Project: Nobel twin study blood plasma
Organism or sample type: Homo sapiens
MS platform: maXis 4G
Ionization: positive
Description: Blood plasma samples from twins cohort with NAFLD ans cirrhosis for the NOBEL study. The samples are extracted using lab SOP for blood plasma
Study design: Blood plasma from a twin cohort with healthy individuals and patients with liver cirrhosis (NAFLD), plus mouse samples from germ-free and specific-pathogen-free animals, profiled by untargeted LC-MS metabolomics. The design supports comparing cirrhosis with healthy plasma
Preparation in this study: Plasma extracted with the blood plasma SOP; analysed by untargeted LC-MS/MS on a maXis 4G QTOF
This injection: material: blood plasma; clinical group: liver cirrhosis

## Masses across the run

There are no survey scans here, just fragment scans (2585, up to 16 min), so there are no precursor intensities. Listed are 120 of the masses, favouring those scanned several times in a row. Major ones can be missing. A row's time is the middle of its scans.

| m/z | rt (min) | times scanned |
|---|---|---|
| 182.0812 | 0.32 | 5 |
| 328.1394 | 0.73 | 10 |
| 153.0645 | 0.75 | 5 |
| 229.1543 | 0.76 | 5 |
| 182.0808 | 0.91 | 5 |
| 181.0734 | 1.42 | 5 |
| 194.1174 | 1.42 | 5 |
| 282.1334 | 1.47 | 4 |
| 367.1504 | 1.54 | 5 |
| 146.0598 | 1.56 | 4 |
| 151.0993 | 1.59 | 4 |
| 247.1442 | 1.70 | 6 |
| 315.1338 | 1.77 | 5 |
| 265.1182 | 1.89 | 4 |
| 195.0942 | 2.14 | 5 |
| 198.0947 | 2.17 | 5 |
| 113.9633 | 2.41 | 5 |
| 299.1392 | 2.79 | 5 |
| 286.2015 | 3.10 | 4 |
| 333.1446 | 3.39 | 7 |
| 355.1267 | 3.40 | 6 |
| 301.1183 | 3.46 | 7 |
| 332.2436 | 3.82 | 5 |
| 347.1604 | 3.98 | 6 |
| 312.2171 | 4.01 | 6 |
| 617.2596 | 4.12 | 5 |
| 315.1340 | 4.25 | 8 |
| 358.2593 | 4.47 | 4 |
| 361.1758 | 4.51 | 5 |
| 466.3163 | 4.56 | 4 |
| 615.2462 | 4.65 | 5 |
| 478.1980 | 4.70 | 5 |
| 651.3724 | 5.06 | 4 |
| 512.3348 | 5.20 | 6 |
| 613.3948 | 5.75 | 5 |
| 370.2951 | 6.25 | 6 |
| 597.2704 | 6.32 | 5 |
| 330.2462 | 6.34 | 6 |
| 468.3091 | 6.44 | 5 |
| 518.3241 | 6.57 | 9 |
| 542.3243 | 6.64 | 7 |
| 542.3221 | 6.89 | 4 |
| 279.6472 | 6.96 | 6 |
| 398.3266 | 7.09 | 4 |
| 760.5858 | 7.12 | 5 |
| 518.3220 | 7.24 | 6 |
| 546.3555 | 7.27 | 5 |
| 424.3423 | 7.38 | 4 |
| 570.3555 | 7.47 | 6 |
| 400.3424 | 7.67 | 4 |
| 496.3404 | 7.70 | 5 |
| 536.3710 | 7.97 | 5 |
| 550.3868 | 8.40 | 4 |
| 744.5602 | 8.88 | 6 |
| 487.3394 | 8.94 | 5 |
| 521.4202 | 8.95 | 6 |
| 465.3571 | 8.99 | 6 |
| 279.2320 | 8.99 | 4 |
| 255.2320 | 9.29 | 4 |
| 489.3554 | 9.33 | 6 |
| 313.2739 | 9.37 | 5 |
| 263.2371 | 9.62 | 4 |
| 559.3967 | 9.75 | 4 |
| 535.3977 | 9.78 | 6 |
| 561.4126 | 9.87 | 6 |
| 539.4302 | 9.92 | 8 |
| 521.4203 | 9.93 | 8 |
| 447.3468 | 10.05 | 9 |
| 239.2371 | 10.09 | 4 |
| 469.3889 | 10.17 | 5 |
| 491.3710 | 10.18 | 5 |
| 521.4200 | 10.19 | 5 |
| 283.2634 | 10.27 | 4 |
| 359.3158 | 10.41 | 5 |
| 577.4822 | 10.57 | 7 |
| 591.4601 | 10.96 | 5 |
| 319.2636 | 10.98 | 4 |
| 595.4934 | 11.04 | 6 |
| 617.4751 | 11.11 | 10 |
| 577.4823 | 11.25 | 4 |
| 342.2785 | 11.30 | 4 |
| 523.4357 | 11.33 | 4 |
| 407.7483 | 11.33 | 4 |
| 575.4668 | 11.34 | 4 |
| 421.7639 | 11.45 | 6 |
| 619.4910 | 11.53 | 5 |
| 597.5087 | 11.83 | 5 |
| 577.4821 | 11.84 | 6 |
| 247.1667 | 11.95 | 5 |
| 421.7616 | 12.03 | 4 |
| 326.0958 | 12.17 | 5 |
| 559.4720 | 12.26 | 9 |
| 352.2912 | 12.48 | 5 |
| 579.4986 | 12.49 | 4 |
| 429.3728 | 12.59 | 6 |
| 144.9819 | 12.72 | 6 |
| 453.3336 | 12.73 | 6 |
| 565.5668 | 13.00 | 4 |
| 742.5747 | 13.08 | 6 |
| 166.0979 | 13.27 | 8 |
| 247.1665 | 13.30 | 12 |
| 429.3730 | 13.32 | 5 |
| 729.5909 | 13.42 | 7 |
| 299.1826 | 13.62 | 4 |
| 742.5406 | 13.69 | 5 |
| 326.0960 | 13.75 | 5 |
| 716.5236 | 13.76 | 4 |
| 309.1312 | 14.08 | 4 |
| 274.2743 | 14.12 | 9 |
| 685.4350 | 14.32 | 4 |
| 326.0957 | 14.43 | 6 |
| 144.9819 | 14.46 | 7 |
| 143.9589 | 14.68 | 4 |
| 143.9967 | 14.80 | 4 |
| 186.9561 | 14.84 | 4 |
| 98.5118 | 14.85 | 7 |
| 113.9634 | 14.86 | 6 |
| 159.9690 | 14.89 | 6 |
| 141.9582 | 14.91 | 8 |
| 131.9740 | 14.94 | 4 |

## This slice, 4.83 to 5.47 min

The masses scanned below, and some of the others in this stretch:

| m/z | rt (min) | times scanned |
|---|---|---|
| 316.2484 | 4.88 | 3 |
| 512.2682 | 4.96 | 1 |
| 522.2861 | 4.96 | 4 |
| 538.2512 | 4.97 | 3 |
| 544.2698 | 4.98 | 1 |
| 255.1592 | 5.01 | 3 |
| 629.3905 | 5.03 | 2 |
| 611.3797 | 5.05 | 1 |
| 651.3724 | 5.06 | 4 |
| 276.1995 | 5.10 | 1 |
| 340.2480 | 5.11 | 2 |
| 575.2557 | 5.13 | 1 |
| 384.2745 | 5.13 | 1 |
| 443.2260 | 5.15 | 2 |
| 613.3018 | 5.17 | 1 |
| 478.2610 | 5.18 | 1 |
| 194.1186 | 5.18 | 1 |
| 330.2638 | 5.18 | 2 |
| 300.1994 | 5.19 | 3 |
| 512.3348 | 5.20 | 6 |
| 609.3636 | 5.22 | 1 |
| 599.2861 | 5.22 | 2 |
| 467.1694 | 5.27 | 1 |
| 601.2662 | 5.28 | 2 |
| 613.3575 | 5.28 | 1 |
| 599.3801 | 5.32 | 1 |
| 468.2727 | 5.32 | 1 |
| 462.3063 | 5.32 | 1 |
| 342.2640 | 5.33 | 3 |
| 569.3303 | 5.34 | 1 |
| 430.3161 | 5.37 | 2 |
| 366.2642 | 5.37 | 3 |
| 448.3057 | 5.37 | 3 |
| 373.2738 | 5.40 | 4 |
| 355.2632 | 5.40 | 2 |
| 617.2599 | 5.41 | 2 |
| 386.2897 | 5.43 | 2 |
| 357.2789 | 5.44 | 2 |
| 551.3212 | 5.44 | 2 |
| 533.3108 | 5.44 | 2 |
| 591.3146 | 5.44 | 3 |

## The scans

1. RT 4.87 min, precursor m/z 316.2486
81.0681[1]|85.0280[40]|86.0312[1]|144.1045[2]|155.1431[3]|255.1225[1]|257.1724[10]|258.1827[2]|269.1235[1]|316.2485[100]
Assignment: Ion formula C17H34NO4+; adduct and structure open. Confidence 1.00.
Assigned peaks: 316.2485: precursor | 155.1431: C10H19O+ (C7H15NO3 lost) | 85.0280: C4H5O2+

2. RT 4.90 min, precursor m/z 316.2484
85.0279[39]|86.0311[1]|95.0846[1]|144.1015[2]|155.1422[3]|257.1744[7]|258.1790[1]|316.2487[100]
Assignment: CAR 10:0, C17H33NO4, [M+H]+; acylcarnitine by its class-specific fragments. The spectrum gives chain length, not branching or attachment site.
Assigned peaks: 316.2487: precursor | 257.1744: C14H25O4+ (C3H9N lost) | 155.1422: C10H19O+ (C7H15NO3 lost) | 144.1015: C7H14NO2+ (C10H20O2 lost) | 85.0279: C4H5O2+

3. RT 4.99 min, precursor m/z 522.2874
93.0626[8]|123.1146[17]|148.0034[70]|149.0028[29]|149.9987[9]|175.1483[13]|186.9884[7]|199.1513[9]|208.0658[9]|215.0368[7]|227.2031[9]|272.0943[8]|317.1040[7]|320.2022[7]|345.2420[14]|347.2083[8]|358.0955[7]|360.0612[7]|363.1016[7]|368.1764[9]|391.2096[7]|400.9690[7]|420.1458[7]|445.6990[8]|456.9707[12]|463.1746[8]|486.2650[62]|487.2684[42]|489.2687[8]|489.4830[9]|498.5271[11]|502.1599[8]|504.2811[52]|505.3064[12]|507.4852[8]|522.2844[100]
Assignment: Ion formula C26H45NNaO6S+; adduct and structure open. Confidence 0.99. Likely class: Steroids and steroid derivatives.
Assigned peaks: 522.2844: precursor | 391.2096: C20H32NaO6+ (C6H13NS lost) | 345.2420: C22H33O3+ | 320.2022: C17H31NNaOS+ | 317.1040: C14H21O6S+ | 272.0943: C12H18NO4S+ | 215.0368: C9H11O4S+ | 199.1513: C12H23S+ | 175.1483: C13H19+ | 149.9987: C5H5NNaOS+ | 149.0028: C6H6NaOS+

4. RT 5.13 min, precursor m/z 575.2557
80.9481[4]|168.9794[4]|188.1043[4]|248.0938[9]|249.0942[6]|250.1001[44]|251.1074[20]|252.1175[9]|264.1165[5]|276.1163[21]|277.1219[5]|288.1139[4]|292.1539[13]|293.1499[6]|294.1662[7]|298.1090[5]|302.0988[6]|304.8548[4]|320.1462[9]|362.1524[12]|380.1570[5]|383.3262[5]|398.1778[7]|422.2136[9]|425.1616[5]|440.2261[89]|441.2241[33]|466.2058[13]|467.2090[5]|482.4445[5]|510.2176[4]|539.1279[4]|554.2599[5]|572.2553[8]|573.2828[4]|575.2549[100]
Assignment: para-Hydroxyatorvastatin, CC(C)c1c(C(=O)Nc2ccc(O)cc2)c(-c2ccccc2)c(-c2ccc(F)cc2)n1CCC(O)CC(O)CC(=O)O or a close isomer (C33H35FN2O6, [M+H]+). Confidence 0.92. Likely class: Pyrroles.
Structure candidates for C33H35FN2O6 [M+H]+, most likely first: para-Hydroxyatorvastatin, CC(C)c1c(C(=O)Nc2ccc(O)cc2)c(-c2ccccc2)c(-c2ccc(F)cc2)n1CCC(O)CC(O)CC(=O)O 39% | ortho-Hydroxyatorvastatin, CC(C)c1c(C(=O)Nc2ccccc2O)c(-c2ccccc2)c(-c2ccc(F)cc2)n1CCC(O)CC(O)CC(=O)O 12% | not listed 49%
Assigned peaks: 575.2549: precursor | 466.2058: C30H27FN2O2+• | 440.2261: C29H29FN2O+• | 362.1524: C20H23FO5+• | 298.1090: C14H17FNO5+ | 292.1539: C16H22NO4+ | 276.1163: C16H17FO3+• | 252.1175: C17H15FN+ | 250.1001: C14H15FO3+• | 248.0938: C16H12N2O+•

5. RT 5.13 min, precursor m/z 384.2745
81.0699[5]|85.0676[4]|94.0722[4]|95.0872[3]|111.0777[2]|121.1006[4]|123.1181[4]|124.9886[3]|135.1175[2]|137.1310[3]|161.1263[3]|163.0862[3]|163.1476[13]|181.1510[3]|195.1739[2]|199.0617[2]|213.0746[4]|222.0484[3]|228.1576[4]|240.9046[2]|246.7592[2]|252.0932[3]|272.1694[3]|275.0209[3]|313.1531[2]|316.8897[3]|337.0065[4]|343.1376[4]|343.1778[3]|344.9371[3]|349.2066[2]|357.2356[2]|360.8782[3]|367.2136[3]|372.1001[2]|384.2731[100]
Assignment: Best ion formula, uncertain: C21H38NO5+.

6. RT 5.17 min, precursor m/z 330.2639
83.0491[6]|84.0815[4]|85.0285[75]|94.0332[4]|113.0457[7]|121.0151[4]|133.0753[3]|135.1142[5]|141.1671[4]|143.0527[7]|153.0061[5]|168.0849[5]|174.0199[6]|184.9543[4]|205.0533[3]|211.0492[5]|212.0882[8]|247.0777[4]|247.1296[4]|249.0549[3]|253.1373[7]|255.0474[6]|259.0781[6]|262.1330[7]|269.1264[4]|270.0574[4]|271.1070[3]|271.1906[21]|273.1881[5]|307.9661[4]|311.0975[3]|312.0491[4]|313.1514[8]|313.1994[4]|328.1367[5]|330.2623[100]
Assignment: Ion formula C18H36NO4+; adduct and structure open. Confidence 0.97.
Assigned peaks: 330.2623: precursor | 271.1906: C15H27O4+ (C3H9N lost) | 85.0285: C4H5O2+ | 84.0815: C5H10N+ | 83.0491: C5H7O+

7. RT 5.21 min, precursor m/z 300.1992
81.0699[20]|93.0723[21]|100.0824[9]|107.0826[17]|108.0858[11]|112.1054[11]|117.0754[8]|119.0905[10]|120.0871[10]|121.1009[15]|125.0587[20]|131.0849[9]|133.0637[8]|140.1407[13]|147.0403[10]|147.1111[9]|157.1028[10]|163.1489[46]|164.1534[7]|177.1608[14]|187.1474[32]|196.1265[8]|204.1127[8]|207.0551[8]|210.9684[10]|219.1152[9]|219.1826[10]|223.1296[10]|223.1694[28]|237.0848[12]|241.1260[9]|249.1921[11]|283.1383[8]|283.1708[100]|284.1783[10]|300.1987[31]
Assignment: Best ion formula, uncertain: C16H30NO2S+.

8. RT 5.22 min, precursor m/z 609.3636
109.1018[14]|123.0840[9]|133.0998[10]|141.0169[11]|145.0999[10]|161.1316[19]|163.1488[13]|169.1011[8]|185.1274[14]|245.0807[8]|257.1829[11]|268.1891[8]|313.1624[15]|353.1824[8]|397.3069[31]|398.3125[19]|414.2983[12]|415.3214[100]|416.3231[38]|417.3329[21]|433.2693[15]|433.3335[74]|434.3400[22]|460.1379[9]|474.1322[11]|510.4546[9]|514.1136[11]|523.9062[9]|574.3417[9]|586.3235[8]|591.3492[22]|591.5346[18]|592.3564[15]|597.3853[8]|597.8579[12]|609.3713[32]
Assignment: Best ion formula, uncertain: C33H53O10+. Another ion of the same compound would help confirm this.

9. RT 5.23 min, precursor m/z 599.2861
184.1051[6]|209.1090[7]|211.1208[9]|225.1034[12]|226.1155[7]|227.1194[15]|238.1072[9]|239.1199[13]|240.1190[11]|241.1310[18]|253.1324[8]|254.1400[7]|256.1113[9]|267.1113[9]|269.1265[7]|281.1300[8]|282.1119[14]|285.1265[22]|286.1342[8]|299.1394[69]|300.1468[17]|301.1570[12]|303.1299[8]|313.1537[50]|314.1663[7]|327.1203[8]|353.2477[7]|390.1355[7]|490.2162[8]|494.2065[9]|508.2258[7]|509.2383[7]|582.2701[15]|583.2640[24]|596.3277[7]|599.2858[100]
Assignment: Ion C34H39N4O6+, likely [M+H]+ of C34H38N4O6; structure open. Confidence 0.77. Likely class: Tetrapyrroles and derivatives.
Structure candidates for C34H38N4O6 [M+H]+, most likely first: CN1CCC23c4c5ccc(O)c4OC2C(=NN=C2CCC4(O)C6Cc7ccc(O)c8c7C4(CCN6C)C2O8)CCC3(O)C1C5 10% | C=CC1=C(C)C(=O)NC1=Cc1[nH]c(C(C)c2[nH]c(C=C3NC(=O)C(C)=C3C=C)c(C)c2CCC(=O)O)c(CCC(=O)O)c1C 6% | C=CC1=C(C)C(=O)NC1=Cc1[nH]c(Cc2[nH]c(C=C3NC(=O)C(C)=C3C=C)c(C)c2CCC(=O)OC)c(CCC(=O)O)c1C 5% | C=CC1=C(C)C(=Cc2[nH]c(Cc3[nH]c(C=C4NC(=O)C(C)=C4C=C)c(C)c3CCC(=O)O)c(CCC(=O)OC)c2C)NC1=O 5% | C=CC1=C(C)C(=Cc2[nH]c(Cc3[nH]c(C=C4NC(=O)C(C)=C4C=C)c(C)c3CCC(=O)OC)c(CCC(=O)O)c2C)NC1=O 4% | not listed 70%
Assigned peaks: 599.2858: precursor | 509.2383: C27H33N4O6+ (C7H6 lost) | 508.2258: C34H28N4O+• | 494.2065: C30H28N3O4+ (C4H11NO2 lost) | 390.1355: C26H18N2O2+• | 353.2477: C24H33O2+ | 327.1203: C17H17N3O4+• | 314.1663: C23H22O+• | 313.1537: C18H21N2O3+ | 303.1299: C11H19N4O6+ | 301.1570: C20H19N3+• | 300.1468: C17H20N2O3+• | 299.1394: C17H19N2O3+ | 286.1342: C19H16N3+ | 285.1265: C21H17O+ | 282.1119: C17H16NO3+ | 269.1265: C13H19NO5+• | 256.1113: C19H14N+ | 253.1324: C16H17N2O+ | 241.1310: C12H19NO4+• | 240.1190: C7H18N3O6+ | 238.1072: C12H16NO4+ | 211.1208: C11H17NO3+•

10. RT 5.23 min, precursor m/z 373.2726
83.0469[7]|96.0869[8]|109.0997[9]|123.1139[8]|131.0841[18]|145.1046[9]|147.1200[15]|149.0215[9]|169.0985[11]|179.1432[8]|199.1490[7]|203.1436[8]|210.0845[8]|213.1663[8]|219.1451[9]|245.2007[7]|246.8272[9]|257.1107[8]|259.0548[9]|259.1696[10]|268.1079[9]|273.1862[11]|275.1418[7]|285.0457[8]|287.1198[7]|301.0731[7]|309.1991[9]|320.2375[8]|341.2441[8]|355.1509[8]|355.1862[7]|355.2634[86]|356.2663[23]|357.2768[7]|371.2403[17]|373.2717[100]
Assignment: Best ion formula, uncertain: C24H37O3+. This scan alone may not settle the call.

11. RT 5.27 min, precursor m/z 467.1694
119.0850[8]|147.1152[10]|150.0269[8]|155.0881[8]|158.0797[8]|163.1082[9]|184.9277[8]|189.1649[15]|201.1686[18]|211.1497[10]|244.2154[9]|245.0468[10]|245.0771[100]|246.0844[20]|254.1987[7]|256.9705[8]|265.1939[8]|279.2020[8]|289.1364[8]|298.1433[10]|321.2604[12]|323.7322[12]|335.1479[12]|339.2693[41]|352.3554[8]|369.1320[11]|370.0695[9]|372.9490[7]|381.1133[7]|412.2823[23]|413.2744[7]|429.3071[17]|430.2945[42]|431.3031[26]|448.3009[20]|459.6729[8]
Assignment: Best ion formula, uncertain: C24H28NaO8+. This scan alone may not settle the call. Much of the strong signal is not assigned to this ion.

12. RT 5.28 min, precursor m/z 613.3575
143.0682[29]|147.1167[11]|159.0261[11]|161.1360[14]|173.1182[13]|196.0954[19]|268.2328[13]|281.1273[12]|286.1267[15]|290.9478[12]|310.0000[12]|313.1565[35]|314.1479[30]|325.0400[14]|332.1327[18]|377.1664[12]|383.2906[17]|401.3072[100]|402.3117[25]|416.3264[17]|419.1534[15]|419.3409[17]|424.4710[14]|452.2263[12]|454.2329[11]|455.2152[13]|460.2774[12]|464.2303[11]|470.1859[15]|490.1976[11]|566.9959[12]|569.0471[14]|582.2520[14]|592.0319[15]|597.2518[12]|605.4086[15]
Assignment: Best ion formula, uncertain: C33H49N4O7+. This scan alone may not settle the call. Confidence 0.64.
Assigned peaks: 464.2303: C27H32N2O5+• | 454.2329: C25H32N3O5+ (C8H17NO2 lost) | 452.2263: C21H32N4O7+• | 419.3409: C29H43N2+ (C4H6N2O7 lost) | 416.3264: C25H42N3O2+ (C8H7NO5 lost) | 401.3072: C29H39N+• | 383.2906: C21H39N2O4+ | 332.1327: C12H20N4O7+• | 314.1479: C14H22N2O6+• | 313.1565: C21H19N3+• | 286.1267: C11H18N4O5+• | 281.1273: C17H17N2O2+ | 196.0954: C8H12N4O2+• | 147.1167: C11H15+

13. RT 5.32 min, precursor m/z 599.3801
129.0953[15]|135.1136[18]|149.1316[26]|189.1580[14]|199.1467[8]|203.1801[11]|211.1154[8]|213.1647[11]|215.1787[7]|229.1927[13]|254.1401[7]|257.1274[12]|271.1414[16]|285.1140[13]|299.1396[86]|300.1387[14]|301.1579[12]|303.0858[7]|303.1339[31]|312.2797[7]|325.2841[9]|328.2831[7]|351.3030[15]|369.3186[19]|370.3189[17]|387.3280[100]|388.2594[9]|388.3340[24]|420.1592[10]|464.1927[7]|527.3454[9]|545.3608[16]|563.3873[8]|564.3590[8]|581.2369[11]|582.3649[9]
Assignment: Best ion formula, uncertain: C32H55O10+. This scan alone may not settle the call. Much of the strong signal is not assigned to this ion.

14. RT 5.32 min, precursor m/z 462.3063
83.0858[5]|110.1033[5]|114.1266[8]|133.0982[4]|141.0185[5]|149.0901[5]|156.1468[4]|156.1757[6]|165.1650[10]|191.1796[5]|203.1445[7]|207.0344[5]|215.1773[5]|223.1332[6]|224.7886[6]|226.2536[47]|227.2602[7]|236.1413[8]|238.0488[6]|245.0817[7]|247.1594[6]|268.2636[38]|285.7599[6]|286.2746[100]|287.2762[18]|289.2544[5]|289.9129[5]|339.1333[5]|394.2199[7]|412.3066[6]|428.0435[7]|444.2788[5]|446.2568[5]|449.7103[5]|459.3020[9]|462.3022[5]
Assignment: Losses from the precursor: C6H8O6 to 286.2746. By mass alone: 83.0858 C6H11+. Formula: undetermined. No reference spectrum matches.

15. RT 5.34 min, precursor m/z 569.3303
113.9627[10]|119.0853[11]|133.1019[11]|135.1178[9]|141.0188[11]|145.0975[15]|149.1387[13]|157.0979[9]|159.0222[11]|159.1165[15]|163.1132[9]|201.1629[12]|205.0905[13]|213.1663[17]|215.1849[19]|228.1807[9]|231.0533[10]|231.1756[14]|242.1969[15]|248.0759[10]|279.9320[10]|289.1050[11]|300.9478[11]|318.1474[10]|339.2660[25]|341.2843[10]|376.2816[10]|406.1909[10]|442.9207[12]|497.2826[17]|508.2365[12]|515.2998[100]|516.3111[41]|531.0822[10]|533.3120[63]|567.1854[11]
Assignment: Best ion formula, uncertain: C30H49O10+. This scan alone may not settle the call.

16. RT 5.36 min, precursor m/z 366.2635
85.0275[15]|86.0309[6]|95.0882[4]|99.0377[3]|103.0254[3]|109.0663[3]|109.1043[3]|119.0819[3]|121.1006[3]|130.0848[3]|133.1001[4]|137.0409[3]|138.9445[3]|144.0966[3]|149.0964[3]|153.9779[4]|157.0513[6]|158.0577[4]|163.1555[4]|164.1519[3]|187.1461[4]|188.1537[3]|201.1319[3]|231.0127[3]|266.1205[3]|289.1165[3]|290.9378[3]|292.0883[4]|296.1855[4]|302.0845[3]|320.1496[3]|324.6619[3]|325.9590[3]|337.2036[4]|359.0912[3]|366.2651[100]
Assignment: Best ion formula, uncertain: C21H36NO4+.

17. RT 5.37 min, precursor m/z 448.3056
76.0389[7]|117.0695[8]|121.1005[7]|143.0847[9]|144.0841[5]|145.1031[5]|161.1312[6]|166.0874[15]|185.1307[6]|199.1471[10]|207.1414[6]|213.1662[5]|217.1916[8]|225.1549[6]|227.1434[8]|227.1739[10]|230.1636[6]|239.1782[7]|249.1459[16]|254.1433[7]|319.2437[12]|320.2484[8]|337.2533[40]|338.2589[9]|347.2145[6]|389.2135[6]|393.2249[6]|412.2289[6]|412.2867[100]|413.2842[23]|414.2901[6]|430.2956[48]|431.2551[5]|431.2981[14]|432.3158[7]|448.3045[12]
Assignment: Ion formula C26H42NO5+; adduct and structure open. This scan alone may not settle the call.

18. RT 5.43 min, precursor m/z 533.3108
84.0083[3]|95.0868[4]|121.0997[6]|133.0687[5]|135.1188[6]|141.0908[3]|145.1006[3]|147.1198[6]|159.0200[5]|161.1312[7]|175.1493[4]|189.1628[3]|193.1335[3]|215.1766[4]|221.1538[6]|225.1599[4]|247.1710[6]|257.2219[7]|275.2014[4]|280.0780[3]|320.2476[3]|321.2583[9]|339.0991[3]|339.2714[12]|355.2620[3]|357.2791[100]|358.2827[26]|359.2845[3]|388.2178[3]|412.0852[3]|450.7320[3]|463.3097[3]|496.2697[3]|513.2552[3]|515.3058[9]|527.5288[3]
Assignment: Ion C30H45O8+, likely [M+H]+ of C30H44O8; structure open. Confidence 0.91.
Assigned peaks: 357.2791: C24H37O2+ (C6H8O6 lost) | 321.2583: C24H33+ | 221.1538: C14H21O2+

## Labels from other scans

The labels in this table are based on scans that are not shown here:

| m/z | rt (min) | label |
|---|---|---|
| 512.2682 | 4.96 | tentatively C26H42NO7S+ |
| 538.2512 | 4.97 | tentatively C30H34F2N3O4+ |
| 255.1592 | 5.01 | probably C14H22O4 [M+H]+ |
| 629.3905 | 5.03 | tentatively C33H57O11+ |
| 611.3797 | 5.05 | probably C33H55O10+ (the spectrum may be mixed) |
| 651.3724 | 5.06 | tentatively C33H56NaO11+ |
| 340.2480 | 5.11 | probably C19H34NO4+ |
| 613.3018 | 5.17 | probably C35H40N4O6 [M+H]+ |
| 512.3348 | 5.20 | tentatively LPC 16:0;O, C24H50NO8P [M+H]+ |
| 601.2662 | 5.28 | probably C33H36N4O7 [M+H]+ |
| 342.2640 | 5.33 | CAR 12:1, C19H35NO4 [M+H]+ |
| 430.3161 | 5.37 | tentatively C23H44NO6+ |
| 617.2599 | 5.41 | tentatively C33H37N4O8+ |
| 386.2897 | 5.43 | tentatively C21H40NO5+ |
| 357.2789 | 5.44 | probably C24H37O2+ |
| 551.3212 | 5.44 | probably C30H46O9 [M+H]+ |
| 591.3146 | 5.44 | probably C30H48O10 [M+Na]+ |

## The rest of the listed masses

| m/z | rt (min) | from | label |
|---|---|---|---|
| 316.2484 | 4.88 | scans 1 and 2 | CAR 10:0, C17H33NO4 [M+H]+ |
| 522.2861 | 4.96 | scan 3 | C26H45NNaO6S+ |
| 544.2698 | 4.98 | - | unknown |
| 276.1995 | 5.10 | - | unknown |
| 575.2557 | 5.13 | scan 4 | para-Hydroxyatorvastatin or an isomer, C33H35FN2O6 [M+H]+ |
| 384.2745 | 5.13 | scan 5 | tentatively C21H38NO5+ |
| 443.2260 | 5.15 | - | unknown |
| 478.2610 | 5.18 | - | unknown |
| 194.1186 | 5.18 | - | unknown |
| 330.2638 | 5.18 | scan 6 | C18H36NO4+ |
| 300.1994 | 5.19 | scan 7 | tentatively C16H30NO2S+ |
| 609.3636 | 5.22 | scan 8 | tentatively C33H53O10+ |
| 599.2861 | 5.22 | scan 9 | probably C34H38N4O6 [M+H]+ |
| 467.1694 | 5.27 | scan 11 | tentatively C24H28NaO8+ (the spectrum may be mixed) |
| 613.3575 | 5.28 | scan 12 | tentatively C33H49N4O7+ |
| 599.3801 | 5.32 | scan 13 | tentatively C32H55O10+ (the spectrum may be mixed) |
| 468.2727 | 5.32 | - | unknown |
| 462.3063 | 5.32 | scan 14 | unknown |
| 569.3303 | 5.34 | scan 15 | tentatively C30H49O10+ |
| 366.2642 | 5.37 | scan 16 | tentatively C21H36NO4+ |
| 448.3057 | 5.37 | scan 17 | probably C26H42NO5+ |
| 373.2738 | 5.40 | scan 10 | tentatively C24H37O3+ |
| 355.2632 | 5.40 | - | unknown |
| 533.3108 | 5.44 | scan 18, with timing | probably [M+H-H2O]+ of the molecule that gives 551.3212 (C30H46O9) |

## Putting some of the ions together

- At 5.44 min, 2 masses probably come from one molecule, C30H46O9: 551.3212 [M+H]+ and 533.3108 [M+H-H2O]+.